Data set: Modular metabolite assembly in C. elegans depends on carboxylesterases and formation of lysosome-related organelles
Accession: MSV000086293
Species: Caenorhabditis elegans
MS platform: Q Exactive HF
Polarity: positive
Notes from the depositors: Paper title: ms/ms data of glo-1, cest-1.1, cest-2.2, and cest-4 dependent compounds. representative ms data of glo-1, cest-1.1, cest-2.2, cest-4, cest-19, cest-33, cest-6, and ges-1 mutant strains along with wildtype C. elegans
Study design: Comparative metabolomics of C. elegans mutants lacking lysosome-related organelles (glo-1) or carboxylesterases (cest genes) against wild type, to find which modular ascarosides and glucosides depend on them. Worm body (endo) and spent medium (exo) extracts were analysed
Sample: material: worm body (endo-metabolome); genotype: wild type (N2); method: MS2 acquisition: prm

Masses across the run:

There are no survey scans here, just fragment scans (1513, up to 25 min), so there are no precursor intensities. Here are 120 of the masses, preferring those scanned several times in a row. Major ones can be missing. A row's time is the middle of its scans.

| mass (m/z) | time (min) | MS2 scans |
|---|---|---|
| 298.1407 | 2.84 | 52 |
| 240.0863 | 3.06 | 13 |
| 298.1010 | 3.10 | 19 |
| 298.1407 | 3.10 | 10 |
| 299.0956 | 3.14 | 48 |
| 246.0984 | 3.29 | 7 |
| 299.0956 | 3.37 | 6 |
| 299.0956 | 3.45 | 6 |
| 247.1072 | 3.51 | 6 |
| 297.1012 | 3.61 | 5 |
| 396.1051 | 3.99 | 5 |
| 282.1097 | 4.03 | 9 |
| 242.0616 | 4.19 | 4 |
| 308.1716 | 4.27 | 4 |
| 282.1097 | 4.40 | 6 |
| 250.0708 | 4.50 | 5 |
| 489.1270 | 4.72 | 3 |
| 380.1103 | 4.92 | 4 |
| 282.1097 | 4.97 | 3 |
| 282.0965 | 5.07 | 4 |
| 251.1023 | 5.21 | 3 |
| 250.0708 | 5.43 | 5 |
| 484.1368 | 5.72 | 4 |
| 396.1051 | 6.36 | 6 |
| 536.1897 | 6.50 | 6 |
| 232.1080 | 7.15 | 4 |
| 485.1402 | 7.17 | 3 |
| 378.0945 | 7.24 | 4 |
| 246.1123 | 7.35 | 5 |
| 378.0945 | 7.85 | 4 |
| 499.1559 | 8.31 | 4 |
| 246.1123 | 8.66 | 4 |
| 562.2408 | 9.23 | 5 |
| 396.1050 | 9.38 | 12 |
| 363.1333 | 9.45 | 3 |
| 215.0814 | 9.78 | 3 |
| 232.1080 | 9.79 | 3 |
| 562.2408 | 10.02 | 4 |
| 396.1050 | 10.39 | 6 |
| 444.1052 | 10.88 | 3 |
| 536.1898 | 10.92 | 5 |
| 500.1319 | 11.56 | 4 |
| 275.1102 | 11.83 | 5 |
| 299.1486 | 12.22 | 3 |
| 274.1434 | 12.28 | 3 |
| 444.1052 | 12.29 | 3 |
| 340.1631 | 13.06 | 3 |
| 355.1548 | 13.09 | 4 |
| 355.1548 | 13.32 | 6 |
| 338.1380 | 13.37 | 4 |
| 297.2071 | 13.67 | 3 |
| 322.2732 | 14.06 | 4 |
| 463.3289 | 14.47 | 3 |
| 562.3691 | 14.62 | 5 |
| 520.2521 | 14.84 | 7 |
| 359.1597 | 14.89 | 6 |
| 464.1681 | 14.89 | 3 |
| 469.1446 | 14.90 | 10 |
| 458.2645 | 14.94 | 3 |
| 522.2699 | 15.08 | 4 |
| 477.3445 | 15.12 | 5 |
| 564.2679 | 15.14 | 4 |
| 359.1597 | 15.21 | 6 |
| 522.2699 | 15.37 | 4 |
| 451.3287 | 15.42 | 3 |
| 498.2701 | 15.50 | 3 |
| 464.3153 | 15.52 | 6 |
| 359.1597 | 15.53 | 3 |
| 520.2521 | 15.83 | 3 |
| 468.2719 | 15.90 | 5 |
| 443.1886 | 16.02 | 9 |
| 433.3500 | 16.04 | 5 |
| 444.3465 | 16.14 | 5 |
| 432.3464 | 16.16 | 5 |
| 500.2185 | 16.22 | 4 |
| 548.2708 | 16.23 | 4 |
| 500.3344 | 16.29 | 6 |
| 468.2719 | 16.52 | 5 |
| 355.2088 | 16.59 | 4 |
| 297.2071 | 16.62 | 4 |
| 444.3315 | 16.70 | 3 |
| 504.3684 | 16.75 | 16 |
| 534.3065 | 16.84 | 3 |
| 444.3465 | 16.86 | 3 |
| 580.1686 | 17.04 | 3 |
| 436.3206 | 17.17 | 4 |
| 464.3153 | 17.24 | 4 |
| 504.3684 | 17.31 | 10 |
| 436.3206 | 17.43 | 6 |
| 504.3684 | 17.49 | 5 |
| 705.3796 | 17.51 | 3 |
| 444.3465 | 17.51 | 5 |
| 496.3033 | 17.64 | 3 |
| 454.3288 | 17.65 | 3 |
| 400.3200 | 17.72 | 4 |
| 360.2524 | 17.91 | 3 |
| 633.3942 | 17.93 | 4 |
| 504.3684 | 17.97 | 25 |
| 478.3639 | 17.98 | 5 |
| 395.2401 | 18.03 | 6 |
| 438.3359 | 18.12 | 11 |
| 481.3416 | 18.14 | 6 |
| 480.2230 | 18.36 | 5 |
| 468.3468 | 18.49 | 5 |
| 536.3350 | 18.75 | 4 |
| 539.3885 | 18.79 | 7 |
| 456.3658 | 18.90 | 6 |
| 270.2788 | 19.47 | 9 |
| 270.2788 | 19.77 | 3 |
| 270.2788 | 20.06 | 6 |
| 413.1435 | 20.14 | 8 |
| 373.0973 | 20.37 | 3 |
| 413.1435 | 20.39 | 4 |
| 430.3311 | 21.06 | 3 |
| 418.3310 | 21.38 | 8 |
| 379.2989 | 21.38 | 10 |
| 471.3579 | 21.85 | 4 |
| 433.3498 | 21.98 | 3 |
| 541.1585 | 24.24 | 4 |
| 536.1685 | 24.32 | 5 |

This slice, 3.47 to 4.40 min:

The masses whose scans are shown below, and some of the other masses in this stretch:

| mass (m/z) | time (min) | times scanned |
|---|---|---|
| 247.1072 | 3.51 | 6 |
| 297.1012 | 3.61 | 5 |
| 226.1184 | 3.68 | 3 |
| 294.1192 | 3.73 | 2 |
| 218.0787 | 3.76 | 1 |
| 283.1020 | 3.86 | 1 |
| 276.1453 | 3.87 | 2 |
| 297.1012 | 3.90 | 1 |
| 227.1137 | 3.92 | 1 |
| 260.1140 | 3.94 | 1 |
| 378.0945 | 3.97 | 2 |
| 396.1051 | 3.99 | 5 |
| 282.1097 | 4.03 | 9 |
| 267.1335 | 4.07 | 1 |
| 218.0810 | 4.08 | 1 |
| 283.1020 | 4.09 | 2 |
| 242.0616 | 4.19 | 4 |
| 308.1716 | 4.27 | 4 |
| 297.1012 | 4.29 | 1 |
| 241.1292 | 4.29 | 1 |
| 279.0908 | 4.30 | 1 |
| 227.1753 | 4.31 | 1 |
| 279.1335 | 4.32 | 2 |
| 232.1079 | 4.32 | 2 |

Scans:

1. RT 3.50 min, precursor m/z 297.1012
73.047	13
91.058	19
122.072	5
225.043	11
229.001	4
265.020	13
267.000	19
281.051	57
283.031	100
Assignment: Reads as siloxane background ion. (p = 0.95)

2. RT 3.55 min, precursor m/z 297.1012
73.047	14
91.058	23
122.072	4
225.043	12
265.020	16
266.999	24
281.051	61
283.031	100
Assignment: Reads as siloxane background ion. (p = 0.95)

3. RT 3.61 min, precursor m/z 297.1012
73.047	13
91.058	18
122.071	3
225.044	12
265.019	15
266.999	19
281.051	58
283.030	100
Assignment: Reads as siloxane background ion. (p = 0.95)

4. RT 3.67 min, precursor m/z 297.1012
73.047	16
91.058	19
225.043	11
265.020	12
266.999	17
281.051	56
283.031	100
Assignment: Reads as siloxane background ion. (p = 0.95)

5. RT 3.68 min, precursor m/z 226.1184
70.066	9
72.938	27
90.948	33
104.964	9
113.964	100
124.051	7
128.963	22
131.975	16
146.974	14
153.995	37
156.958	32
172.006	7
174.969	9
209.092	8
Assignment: Fragments with one fitting formula: 124.051 C5H6N3O+, 70.066 C4H8N+.

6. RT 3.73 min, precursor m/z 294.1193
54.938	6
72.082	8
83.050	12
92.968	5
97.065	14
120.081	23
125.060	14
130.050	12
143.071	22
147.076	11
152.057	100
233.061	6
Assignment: Ion C12H16N5O4+, likely [M+H]+ of C12H15N5O4; structure open. (p = 0.93).
Structure candidates for C12H15N5O4 [M+H]+, most likely first: O=C(O)CCCCCC(=O)Nc1nc2[nH]cnc2c(=O)[nH]1 (in silico) 0.14 | CC(=O)C1CC(n2cnc3c(=O)[nH]c(N)nc32)OC1CO 0.03 | something else 0.83
Assigned peaks: 152.057 C5H6N5O+ (C7H10O3 lost) | 147.076 C5H11N2O3+ (C7H5N3O lost) | 143.071 C7H11O3+ (C5H5N5O lost) | 130.050 C5H8NO3+ (C7H8N4O lost) | 125.060 C7H9O2+ (C5H7N5O2 lost) | 120.081 C8H10N+ (C4H6N4O4 lost) | 97.065 C6H9O+ (C6H7N5O3 lost) | 83.050 C5H7O+ | 72.082 C4H10N+

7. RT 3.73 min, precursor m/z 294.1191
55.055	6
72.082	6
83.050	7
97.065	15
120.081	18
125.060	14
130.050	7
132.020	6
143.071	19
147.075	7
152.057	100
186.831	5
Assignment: Ion C12H16N5O4+, likely [M+H]+ of C12H15N5O4; structure open. (p = 0.93).
Structure candidates for C12H15N5O4 [M+H]+, most likely first: O=C(O)CCCCCC(=O)Nc1nc2[nH]cnc2c(=O)[nH]1 (in silico) 0.14 | CC(=O)C1CC(n2cnc3c(=O)[nH]c(N)nc32)OC1CO 0.03 | something else 0.83
Assigned peaks: 152.057 C5H6N5O+ (C7H10O3 lost) | 143.071 C7H11O3+ (C5H5N5O lost) | 130.050 C5H8NO3+ (C7H8N4O lost) | 125.060 C7H9O2+ (C5H7N5O2 lost) | 120.081 C8H10N+ (C4H6N4O4 lost) | 97.065 C6H9O+ (C6H7N5O3 lost) | 83.050 C5H7O+ | 72.082 C4H10N+ | 55.055 C4H7+

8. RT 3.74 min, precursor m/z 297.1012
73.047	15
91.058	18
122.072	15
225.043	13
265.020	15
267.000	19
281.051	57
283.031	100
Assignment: Reads as siloxane background ion. (p = 0.95)

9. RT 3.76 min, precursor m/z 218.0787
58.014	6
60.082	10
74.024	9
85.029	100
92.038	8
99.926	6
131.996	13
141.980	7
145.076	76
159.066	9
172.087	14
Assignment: Fragments with one fitting formula: 159.066 C7H11O4+, 145.076 C9H9N2+, 85.029 C4H5O2+, 74.024 C2H4NO2+. Possible markers: 85.029 (the acylcarnitine marker).

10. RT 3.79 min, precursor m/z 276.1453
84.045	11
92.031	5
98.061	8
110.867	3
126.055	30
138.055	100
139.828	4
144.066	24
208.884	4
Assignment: Composition C12H22NO6+; not identified further. (p = 1.00).
Structure candidates, most likely first: CC(=O)NC1C(OC2CCC2)OC(CO)C(O)C1O as [M+H]+ 0.17 | CC(C)CC(NC(C=O)C(O)C(O)C(O)CO)C(=O)O as [M+H-H2O]+ 0.09 | something else 0.74
Assigned peaks: 144.066 C6H10NO3+ (C6H12O3 lost) | 138.055 C7H8NO2+ | 126.055 C6H8NO2+ (C6H14O4 lost) | 98.061 C5H8NO+ (C7H14O5 lost) | 84.045 C4H6NO+ (C8H16O5 lost)

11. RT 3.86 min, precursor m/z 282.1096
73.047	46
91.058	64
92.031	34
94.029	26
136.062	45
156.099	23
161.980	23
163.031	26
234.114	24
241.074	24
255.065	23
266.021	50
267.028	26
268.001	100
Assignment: Fragments with one fitting formula: 136.062 C5H6N5+, 94.029 C5H4NO+. Possible markers: 136.062 (protonated adenine).

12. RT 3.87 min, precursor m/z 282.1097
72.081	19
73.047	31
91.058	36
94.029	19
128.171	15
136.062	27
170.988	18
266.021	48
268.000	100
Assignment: Fragments with one fitting formula: 136.062 C5H6N5+, 94.029 C5H4NO+, 72.081 C4H10N+. Possible markers: 136.062 (protonated adenine).

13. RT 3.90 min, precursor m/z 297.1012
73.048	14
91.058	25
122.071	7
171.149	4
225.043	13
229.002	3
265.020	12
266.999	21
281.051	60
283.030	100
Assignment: Reads as siloxane background ion. (p = 0.95)

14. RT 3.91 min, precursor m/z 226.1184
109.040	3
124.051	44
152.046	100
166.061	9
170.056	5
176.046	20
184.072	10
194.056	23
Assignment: Candidate ion formulas, none certain: C10H16N3O3+, score 0.84. If right, neutral C10H15N3O3, [M+H]+. If C10H16N3O3+: assigned product ions: 170.056 C6H8N3O3+, 166.061 C7H8N3O2+, 152.046 C6H6N3O2+, 124.051 C5H6N3O+.

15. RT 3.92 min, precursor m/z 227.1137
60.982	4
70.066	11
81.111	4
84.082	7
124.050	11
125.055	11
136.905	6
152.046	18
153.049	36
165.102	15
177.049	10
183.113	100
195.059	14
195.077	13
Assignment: Ion C9H15N4O3+, likely [M+H]+ of C9H14N4O3; structure open.

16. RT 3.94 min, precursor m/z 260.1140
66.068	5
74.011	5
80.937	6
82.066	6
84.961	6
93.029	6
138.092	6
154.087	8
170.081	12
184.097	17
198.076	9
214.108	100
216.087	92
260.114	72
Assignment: Best ion formula, uncertain: C11H18NO6+. (p = 0.66).
Assigned peaks: 260.114 C11H18NO6+ precursor | 216.087 C9H14NO5+ (C2H4O lost) | 214.108 C10H16NO4+ (CH2O2 lost) | 198.076 C9H12NO4+ (C2H6O2 lost) | 184.097 C9H14NO3+ (C2H4O3 lost) | 170.081 C8H12NO3+ (C3H6O3 lost) | 154.087 C8H12NO2+ (C3H6O4 lost) | 138.092 C8H12NO+ (C3H6O5 lost) | 82.066 C5H8N+ (C6H10O6 lost)

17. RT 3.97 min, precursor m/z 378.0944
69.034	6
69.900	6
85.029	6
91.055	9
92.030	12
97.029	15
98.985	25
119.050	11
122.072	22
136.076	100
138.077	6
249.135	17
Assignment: Best ion formula, uncertain: C14H21NO9P+. (p = 0.61).
Assigned peaks: 138.077 C4H12NO4+ | 136.076 C8H10NO+ | 119.050 C8H7O+ | 98.985 H4O4P+ | 97.029 C5H5O2+ | 91.055 C7H7+ | 85.029 C4H5O2+ | 69.034 C4H5O+

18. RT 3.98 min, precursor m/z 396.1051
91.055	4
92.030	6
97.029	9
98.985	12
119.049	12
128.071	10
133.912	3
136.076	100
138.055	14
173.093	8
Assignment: Fragments with one fitting formula: 173.093 C7H13N2O3+, 138.055 C7H8NO2+, 136.076 C8H10NO+, 128.071 C6H10NO2+, 97.029 C5H5O2+. Possible markers: 136.076 (tyrosine immonium).

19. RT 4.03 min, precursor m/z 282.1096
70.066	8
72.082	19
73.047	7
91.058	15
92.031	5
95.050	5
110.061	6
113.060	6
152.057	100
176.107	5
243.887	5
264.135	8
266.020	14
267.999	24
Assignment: Fragments with one fitting formula: 113.060 C6H9O2+, 110.061 C6H8NO+, 72.082 C4H10N+, 70.066 C4H8N+.

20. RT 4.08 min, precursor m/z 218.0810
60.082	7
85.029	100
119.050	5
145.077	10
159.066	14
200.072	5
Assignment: Best ion formula, uncertain: C12H12NO3+. (p = 0.68).
Assigned peaks: 200.072 C12H10NO2+ (H2O lost) | 119.050 C8H7O+ (C4H5NO2 lost) | 85.029 C4H5O2+ (C8H7NO lost)

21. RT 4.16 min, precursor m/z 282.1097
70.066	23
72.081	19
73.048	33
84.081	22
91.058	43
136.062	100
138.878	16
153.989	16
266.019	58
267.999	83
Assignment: Fragments with one fitting formula: 136.062 C5H6N5+, 84.081 C5H10N+, 72.081 C4H10N+. Possible markers: 136.062 (protonated adenine), 84.081 (lysine or pipecolate immonium).

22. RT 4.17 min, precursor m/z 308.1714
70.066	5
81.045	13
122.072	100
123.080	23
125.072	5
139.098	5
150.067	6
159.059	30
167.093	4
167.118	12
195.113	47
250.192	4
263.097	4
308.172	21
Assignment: Candidate ion formulas, none certain: C14H22N5O3+, score 0.35. Fragments with one fitting formula: 167.118 C9H15N2O+, 139.098 C6H11N4+, 122.072 C6H8N3+, 81.045 C4H5N2+, 70.066 C4H8N+.

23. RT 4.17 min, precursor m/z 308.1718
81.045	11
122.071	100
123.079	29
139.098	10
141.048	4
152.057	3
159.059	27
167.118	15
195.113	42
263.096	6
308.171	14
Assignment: Candidate ion formulas, none certain: C14H22N5O3+, score 0.58. If right, neutral C14H21N5O3, [M+H]+. If C14H22N5O3+: assigned ions: 195.113 C10H15N2O2+, 167.118 C9H15N2O+, 139.098 C6H11N4+, 122.071 C6H8N3+, 81.045 C4H5N2+.

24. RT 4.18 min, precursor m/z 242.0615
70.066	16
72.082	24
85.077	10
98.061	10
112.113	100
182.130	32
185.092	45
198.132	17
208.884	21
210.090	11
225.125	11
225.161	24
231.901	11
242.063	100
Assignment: Fragments with one fitting formula: 98.061 C5H8NO+, 85.077 C4H9N2+.

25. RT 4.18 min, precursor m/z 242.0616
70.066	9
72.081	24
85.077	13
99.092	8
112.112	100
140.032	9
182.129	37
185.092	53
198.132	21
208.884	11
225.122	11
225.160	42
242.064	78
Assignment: Fragments with one fitting formula: 99.092 C5H11N2+, 85.077 C4H9N2+, 72.081 C4H10N+.

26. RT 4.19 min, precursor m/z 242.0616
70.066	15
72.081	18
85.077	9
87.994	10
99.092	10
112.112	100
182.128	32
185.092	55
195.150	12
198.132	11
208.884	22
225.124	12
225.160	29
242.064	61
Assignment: Fragments with one fitting formula: 99.092 C5H11N2+, 85.077 C4H9N2+, 72.081 C4H10N+, 70.066 C4H8N+.

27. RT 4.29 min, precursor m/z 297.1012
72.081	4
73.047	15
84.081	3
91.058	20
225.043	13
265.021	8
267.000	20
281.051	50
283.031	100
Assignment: Reads as siloxane background ion. (p = 0.95)

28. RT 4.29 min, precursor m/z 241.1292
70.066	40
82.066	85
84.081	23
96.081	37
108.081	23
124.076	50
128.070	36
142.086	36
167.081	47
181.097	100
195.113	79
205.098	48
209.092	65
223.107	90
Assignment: Fragments with one fitting formula: 124.076 C7H10NO+, 108.081 C7H10N+, 96.081 C6H10N+, 84.081 C5H10N+, 82.066 C5H8N+, 70.066 C4H8N+. Possible markers: 84.081 (lysine or pipecolate immonium), 70.066 (proline immonium).

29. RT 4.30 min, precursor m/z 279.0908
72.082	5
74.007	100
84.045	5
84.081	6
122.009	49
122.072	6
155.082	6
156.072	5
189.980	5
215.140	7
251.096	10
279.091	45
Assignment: Best ion formula, uncertain: C12H15N4O2S+. (p = 0.66).
Assigned peaks: 279.091 C12H15N4O2S+ precursor | 251.096 C11H15N4OS+ (CO lost) | 155.082 C7H11N2O2+ (C5H4N2S lost) | 122.072 C6H8N3+ (C6H7NO2S lost) | 84.081 C5H10N+ (C7H5N3O2S lost) | 84.045 C4H6NO+ (C8H9N3OS lost) | 74.007 C2H4NS+ | 72.082 C4H10N+

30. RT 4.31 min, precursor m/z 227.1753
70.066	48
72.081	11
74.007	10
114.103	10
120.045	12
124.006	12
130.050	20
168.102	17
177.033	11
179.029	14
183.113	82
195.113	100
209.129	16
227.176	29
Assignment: Mass differences fit C3H9N to 168.102. Fragments with one fitting formula: 72.081 C4H10N+, 70.066 C4H8N+. Possible markers: 70.066 (proline immonium).

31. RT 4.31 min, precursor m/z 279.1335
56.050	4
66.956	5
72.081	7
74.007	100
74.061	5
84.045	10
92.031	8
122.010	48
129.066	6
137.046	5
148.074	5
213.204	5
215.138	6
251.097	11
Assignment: Composition C14H19N2O4+; not identified further. This scan alone may not settle the call. Much of the strong signal is not assigned to this ion.

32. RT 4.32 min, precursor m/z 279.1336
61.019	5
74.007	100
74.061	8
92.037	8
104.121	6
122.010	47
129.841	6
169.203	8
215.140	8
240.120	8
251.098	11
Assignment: Best ion formula, uncertain: C14H19N2O4+. This scan alone may not settle the call. Much of the strong signal is not assigned to this ion.

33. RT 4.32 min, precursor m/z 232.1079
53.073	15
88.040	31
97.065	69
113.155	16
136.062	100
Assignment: Fragments with one fitting formula: 97.065 C6H9O+, 88.040 C3H6NO2+.

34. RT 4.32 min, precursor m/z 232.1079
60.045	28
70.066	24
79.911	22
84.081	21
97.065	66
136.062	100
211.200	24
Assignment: Fragments with one fitting formula: 97.065 C6H9O+, 84.081 C5H10N+, 60.045 C2H6NO+. Possible markers: 84.081 (lysine or pipecolate immonium).

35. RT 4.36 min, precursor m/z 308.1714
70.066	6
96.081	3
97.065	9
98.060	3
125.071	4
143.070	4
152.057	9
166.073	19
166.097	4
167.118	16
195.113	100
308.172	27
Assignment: Candidate ion formulas, none certain: C14H22N5O3+, score 0.40. Fragments with one fitting formula: 166.073 C6H8N5O+, 97.065 C6H9O+, 70.066 C4H8N+.

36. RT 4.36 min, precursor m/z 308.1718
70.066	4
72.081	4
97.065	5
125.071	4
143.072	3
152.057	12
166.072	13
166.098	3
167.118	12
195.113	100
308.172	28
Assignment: Candidate ion formulas, none certain: C14H22N5O3+, score 0.69. If right, neutral C14H21N5O3, [M+H]+. If C14H22N5O3+: assigned product ions: 195.113 C10H15N2O2+, 167.118 C9H15N2O+, 166.072 C6H8N5O+, 152.057 C5H6N5O+, 97.065 C6H9O+, 72.081 C4H10N+.

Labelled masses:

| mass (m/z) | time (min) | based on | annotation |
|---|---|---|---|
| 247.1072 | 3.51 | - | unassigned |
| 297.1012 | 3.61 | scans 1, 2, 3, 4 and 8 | probably a siloxane background ion |
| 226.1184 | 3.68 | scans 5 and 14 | unassigned |
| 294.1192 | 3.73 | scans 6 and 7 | probably C12H15N5O4 [M+H]+ |
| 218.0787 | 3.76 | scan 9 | unassigned |
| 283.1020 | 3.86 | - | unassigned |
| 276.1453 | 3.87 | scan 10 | C12H22NO6+ |
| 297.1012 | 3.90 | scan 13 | probably a siloxane background ion |
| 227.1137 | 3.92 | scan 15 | probably C9H14N4O3 [M+H]+ |
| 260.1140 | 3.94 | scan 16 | tentatively C11H18NO6+ |
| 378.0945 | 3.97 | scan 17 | tentatively C14H21NO9P+ |
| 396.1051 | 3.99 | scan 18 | unassigned |
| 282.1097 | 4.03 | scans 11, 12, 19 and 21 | unassigned |
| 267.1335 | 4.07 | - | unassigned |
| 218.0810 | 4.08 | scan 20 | tentatively C12H12NO3+ |
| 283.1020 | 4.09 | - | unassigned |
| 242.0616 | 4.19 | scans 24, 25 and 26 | unassigned |
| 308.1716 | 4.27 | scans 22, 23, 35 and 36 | unassigned |
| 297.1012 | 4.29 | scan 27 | probably a siloxane background ion |
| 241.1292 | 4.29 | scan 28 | unassigned |
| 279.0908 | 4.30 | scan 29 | tentatively C12H15N4O2S+ |
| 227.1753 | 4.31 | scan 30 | unassigned |
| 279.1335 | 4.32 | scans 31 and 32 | probably C14H19N2O4+ (the spectrum may be mixed) |
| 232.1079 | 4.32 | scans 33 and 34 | unassigned |